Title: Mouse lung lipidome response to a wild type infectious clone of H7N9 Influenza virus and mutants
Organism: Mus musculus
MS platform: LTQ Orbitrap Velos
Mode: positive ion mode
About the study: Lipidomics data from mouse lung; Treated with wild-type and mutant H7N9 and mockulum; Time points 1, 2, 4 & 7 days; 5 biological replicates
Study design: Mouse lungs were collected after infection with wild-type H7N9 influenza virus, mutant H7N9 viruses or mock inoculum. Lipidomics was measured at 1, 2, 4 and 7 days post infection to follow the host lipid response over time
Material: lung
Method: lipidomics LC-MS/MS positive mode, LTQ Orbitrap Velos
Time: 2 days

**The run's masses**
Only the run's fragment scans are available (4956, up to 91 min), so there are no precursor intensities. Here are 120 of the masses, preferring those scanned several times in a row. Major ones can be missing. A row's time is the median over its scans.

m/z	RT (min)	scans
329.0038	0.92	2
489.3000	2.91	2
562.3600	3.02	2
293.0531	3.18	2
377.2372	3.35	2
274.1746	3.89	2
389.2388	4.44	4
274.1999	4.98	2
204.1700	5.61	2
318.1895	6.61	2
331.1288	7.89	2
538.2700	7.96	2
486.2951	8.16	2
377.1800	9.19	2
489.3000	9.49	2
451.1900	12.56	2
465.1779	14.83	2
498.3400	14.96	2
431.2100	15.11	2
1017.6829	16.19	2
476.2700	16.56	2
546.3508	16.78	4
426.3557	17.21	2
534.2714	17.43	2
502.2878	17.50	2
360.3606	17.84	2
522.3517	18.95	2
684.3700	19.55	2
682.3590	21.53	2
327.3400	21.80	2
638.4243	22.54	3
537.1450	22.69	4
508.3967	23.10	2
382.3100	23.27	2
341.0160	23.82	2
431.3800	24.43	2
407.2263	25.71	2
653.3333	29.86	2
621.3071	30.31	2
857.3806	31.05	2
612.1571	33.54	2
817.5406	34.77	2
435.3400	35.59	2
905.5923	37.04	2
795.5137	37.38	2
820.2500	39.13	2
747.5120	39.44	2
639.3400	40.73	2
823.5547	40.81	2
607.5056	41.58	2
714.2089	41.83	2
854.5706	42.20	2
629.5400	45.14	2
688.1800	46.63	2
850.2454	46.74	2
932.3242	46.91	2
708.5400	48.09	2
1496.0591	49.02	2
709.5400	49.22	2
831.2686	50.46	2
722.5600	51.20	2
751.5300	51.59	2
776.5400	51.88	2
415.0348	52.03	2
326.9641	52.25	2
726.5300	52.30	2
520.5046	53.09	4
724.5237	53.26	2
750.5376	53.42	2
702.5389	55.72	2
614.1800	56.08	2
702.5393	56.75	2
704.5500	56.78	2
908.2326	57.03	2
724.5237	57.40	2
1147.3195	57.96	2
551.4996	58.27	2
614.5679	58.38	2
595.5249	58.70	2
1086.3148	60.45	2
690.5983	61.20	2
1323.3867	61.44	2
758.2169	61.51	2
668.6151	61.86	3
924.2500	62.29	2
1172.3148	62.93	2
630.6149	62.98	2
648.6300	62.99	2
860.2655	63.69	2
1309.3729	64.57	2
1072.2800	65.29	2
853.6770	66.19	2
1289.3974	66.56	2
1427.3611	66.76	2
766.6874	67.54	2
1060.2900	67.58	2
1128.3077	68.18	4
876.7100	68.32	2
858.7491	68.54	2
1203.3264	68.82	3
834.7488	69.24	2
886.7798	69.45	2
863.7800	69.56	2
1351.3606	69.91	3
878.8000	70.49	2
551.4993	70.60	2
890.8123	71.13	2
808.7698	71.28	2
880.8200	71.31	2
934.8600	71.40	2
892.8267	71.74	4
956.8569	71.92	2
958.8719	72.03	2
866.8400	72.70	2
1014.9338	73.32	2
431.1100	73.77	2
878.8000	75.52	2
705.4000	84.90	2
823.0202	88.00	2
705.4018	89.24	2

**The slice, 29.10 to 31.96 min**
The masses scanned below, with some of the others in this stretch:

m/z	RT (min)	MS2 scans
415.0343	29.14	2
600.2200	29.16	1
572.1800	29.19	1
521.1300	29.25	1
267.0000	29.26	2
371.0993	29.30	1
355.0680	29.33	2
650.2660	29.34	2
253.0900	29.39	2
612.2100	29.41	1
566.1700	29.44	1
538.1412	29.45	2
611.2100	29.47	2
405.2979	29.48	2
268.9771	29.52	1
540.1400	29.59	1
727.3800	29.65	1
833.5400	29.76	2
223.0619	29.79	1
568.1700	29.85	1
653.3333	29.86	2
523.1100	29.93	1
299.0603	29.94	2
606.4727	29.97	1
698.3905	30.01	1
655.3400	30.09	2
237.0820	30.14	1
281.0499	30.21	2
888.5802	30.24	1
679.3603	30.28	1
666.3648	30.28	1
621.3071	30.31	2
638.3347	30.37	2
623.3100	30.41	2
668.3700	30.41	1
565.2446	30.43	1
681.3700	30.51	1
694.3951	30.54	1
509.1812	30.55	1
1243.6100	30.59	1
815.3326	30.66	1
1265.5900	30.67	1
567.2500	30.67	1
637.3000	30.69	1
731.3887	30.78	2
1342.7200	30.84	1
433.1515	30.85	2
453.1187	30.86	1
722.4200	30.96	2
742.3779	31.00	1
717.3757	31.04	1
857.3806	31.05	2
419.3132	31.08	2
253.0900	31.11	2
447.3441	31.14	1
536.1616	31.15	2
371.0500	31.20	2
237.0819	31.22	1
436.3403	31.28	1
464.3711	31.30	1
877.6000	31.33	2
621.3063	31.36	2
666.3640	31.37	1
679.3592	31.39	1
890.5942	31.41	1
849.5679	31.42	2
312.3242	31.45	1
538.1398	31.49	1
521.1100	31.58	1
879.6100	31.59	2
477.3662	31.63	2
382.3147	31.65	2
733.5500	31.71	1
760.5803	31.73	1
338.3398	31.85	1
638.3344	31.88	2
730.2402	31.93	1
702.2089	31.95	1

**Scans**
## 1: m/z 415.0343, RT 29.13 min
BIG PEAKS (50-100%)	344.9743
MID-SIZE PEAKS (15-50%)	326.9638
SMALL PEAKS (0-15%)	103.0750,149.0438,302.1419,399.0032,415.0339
Likely inorganic or metal-containing ion. (p = 0.80)

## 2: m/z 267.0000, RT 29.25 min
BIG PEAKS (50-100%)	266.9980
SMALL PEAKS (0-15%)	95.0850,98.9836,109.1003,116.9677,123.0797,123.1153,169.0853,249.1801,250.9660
Not annotated.

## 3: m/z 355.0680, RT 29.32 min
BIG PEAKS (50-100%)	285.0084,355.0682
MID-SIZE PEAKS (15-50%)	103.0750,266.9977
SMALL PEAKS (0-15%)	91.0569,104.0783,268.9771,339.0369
Likely siloxane background ion. (p = 0.95)

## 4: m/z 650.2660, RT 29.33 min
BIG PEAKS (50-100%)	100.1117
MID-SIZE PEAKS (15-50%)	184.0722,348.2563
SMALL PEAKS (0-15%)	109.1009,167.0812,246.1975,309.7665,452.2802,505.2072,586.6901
Low-mass fragments fit 109.1009 C8H13+, 100.1117 C6H14N+.

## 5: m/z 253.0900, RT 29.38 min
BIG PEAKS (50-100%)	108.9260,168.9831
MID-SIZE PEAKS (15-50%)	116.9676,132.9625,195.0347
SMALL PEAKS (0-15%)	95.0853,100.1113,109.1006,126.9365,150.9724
Low-mass fragments fit 109.1006 C8H13+, 95.0853 C7H11+.

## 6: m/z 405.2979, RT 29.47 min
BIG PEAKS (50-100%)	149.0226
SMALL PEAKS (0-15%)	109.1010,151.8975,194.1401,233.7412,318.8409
Best ion formula, uncertain: C25H41O4+. A better scan would help confirm this. (p = 0.71)

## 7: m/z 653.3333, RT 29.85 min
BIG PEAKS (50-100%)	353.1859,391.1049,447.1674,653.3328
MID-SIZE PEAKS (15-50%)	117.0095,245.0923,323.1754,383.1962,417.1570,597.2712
Losses from the precursor: C4H8 to 597.2712. Best ion formula, uncertain: C34H55O8P2+. (p = 0.57)

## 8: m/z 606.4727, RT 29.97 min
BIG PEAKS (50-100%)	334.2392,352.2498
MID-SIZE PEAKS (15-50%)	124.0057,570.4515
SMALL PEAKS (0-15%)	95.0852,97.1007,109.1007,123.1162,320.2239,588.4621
Losses from the precursor: H2O to 588.4621, 2 H2O to 570.4515. C33H68NO6S+; most likely C33H67NO6S as [M+H]+. No structure assigned. (p = 0.85).
Possible structures for C33H67NO6S [M+H]+ (probability):
CC(C)CCCCCCCCCCCC(O)C(=O)NC(CS(=O)(=O)O)C(O)CCCCCCCCCCCC(C)C (in silico): 7%
CCCCCCCCCCCCCCC(O)C(=O)NC(CS(=O)(=O)O)C(O)CCCCCCCCCCCCCC: 4%
other: 89%

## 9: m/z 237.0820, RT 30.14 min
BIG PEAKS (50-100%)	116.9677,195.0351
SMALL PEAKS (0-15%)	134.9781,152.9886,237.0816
Likely inorganic or metal-containing ion. (p = 0.93)

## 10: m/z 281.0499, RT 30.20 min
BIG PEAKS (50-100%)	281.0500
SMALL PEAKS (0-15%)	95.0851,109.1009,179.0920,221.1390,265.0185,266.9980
Unassigned.

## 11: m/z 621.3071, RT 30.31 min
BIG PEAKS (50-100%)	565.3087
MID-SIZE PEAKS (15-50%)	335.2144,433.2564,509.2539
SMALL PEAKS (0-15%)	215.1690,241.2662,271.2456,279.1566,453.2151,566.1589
Ion formula C33H51O7P2+; adduct and structure open. A better scan would help confirm this.

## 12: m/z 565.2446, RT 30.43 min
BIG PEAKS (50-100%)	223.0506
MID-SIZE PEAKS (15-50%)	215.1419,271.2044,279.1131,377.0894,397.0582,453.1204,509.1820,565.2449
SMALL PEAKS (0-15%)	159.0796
Losses from the precursor: C4H8 to 509.1820. Best ion formula, uncertain: C29H43O7P2+. (p = 0.58)

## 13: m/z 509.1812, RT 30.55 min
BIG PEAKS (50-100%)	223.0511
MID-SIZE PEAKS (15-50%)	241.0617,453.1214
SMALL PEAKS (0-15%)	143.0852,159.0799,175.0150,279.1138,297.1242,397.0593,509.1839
Likely metal adduct ion. (p = 0.66)

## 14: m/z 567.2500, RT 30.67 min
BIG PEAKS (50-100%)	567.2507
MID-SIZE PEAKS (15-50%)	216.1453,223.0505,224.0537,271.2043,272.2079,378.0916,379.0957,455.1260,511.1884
Losses from the precursor: C4H8 to 511.1884.

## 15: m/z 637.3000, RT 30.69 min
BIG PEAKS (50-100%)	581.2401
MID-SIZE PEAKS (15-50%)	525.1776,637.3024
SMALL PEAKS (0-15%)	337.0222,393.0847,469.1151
Losses from the precursor: C4H8 to 581.2401. Tentative formulas, best first: C29H49O15+ 0.38; C27H50NaO15+ 0.09; C33H49O10S+ 0.08.

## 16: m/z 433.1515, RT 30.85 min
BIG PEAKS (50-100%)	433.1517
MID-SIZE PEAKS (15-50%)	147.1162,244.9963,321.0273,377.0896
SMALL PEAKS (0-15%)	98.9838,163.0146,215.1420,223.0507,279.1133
Losses from the precursor: C4H8 to 377.0896. Low-mass fragments fit 147.1162 C11H15+. Tentative formulas, best first: C19H31O7P2+ 0.25.

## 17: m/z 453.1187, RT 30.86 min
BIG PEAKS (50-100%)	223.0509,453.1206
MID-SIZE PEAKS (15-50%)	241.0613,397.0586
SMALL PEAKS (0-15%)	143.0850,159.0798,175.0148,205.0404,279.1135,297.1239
Losses from the precursor: C4H8 to 397.0586. Tentative formulas, best first: C21H27O7P2+ 0.15.

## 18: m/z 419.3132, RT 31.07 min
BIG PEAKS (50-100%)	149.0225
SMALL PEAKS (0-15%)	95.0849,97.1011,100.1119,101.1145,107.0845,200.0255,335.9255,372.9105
C26H43O4+; most likely C26H42O4 as [M+H]+. No structure assigned. (p = 0.70).
Possible structures for C26H42O4 [M+H]+ (probability):
Diisononyl phthalate, CC(C)CCCCCCOC(=O)c1ccccc1C(=O)OCCCCCCC(C)C: 23%
Octyl decyl phthalate, CCCCCCCCCCOC(=O)c1ccccc1C(=O)OCCCCCCCC: 5%
Dinonyl phthalate, CCCCCCCCCOC(=O)c1ccccc1C(=O)OCCCCCCCCC: 4%
Di(2-nonyl) phthalate, CCCCCCCC(C)OC(=O)c1ccccc1C(=O)OC(C)CCCCCCC: 3%
other: 65%

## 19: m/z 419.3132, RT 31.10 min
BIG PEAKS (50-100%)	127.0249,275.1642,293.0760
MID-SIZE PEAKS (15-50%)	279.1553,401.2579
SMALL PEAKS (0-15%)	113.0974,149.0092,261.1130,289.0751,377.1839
Best ion formula, uncertain: C26H43O4+. Much of the strong signal is not assigned to this ion.

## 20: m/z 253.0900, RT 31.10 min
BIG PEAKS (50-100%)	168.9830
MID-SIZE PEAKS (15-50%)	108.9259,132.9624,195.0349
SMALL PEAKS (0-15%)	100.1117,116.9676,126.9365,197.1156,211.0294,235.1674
Unknown.

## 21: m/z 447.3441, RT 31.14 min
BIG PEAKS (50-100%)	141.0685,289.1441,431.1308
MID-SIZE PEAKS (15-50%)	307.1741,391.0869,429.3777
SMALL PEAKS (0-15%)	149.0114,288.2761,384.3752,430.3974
Best ion formula, uncertain: C28H47O4+. Much of the strong signal is not assigned to this ion.

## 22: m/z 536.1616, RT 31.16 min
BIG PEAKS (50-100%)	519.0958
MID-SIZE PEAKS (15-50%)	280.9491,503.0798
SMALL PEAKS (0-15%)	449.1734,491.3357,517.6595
Likely siloxane background ion. A better scan would help confirm this. (p = 0.93)

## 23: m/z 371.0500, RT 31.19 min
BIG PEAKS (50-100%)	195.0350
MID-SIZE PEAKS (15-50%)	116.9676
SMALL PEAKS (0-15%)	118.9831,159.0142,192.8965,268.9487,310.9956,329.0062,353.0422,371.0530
Likely metal adduct ion. A better scan would help confirm this. (p = 0.71)

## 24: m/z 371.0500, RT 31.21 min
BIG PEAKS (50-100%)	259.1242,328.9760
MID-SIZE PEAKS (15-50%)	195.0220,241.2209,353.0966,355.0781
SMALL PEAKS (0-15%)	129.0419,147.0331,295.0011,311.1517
Likely metal adduct ion. A better scan would help confirm this. (p = 0.68)

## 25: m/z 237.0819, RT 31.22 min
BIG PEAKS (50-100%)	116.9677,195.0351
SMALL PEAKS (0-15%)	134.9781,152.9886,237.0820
Likely inorganic or metal-containing ion. (p = 0.93)

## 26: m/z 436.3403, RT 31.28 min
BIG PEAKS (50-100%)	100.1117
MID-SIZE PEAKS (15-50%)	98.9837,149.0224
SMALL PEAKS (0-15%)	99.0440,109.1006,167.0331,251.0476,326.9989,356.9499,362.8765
Low-mass fragments fit 109.1006 C8H13+, 100.1117 C6H14N+.

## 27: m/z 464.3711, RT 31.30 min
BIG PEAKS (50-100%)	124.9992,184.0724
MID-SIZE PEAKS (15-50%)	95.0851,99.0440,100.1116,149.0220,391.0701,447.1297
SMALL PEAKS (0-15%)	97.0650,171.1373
Low-mass fragments fit 171.1373 C10H19O2+, 100.1116 C6H14N+, 99.0440 C5H7O2+, 97.0650 C6H9O+, 95.0851 C7H11+.

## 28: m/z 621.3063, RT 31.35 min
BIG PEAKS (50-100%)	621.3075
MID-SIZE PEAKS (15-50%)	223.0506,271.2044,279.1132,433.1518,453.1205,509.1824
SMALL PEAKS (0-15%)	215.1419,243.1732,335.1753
C33H51O7P2+; most likely C33H50O7P2 as [M+H]+. No structure assigned. (p = 0.96) Class: Benzene and substituted derivatives.

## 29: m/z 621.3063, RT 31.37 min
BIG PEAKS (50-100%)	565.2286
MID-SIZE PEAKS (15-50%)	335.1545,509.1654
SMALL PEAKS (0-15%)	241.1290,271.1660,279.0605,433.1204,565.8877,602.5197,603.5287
Ion formula C33H51O7P2+; adduct and structure open. A better scan would help confirm this. Much of the strong signal is not assigned to this ion.

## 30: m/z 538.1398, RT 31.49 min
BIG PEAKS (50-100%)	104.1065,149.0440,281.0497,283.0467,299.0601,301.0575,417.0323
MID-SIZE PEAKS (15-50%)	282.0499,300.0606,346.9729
Low-mass fragments fit 104.1065 C5H14NO+.

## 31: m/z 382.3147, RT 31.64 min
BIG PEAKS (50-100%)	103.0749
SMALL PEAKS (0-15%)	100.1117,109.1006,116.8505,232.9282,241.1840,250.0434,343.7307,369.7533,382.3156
Low-mass fragments fit 109.1006 C8H13+, 103.0749 C5H11O2+, 100.1117 C6H14N+.

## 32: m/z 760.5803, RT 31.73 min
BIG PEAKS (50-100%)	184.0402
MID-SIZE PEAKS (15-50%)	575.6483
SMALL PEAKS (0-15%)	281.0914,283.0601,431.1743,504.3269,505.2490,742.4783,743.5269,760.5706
Best ion formula, uncertain: C42H83NO8P+.

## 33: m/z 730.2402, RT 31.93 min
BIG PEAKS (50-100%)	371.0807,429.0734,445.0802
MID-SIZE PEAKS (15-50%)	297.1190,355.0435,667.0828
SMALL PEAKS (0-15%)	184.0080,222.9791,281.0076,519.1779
Tentative formulas, best first: C34H40N3O15+ 0.16.

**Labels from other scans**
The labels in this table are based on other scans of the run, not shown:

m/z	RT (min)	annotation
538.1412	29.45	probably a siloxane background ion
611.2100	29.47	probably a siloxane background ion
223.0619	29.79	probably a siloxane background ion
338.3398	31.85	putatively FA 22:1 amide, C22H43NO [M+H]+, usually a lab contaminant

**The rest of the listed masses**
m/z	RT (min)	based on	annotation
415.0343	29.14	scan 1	probably an inorganic or metal-containing ion
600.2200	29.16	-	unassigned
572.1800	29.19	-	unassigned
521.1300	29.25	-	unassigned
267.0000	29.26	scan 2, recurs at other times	unassigned (perhaps background, or a peak's tail)
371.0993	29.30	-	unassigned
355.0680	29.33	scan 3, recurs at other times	probably a siloxane background ion (perhaps background, or a peak's tail)
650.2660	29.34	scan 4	unassigned
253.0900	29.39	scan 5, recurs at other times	unassigned (perhaps background, or a peak's tail)
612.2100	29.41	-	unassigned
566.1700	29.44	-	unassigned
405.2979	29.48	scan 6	tentatively C25H41O4+
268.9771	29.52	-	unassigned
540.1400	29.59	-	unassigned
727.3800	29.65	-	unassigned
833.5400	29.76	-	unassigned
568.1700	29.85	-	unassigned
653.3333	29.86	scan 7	tentatively C34H55O8P2+
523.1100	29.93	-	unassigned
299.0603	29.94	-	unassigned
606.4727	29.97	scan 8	probably C33H67NO6S [M+H]+
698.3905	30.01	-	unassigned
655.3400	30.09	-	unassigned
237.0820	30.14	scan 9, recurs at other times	probably an inorganic or metal-containing ion (perhaps background, or a peak's tail)
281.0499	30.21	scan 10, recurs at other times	unassigned (perhaps background, or a peak's tail)
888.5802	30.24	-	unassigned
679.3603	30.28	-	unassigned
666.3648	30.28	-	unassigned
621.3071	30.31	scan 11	probably C33H51O7P2+
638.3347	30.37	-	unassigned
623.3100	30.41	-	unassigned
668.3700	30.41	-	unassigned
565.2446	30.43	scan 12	tentatively C29H43O7P2+
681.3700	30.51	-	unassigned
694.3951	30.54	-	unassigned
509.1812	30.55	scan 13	probably a metal adduct ion
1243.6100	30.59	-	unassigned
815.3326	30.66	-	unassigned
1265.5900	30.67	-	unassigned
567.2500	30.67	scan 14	unassigned
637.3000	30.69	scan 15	unassigned
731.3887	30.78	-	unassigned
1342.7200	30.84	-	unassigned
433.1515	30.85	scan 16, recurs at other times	unassigned (perhaps background, or a peak's tail)
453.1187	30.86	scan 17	unassigned
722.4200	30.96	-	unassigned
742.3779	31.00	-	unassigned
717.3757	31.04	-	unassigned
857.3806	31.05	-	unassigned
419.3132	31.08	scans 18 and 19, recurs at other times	probably C26H42O4 [M+H]+ (perhaps background, or a peak's tail)
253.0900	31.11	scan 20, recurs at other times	unassigned (perhaps background, or a peak's tail)
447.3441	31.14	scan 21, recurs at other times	tentatively C28H47O4+ (the spectrum may be mixed) (perhaps background, or a peak's tail)
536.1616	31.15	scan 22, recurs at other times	probably a siloxane background ion (perhaps background, or a peak's tail)
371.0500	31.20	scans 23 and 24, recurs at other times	probably a metal adduct ion (perhaps background, or a peak's tail)
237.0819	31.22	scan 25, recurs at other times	probably an inorganic or metal-containing ion (perhaps background, or a peak's tail)
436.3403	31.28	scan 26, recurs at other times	unassigned (perhaps background, or a peak's tail)
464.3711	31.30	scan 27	unassigned
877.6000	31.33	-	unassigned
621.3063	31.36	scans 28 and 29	probably C33H50O7P2 [M+H]+
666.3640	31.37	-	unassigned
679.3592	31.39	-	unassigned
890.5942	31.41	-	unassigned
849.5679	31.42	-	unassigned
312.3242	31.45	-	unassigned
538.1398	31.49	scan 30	unassigned
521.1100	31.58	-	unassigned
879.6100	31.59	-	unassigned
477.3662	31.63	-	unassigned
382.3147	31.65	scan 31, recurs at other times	unassigned (perhaps background, or a peak's tail)
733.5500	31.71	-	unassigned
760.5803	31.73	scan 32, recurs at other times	tentatively C42H83NO8P+ (perhaps background, or a peak's tail)
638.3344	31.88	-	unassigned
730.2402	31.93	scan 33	unassigned
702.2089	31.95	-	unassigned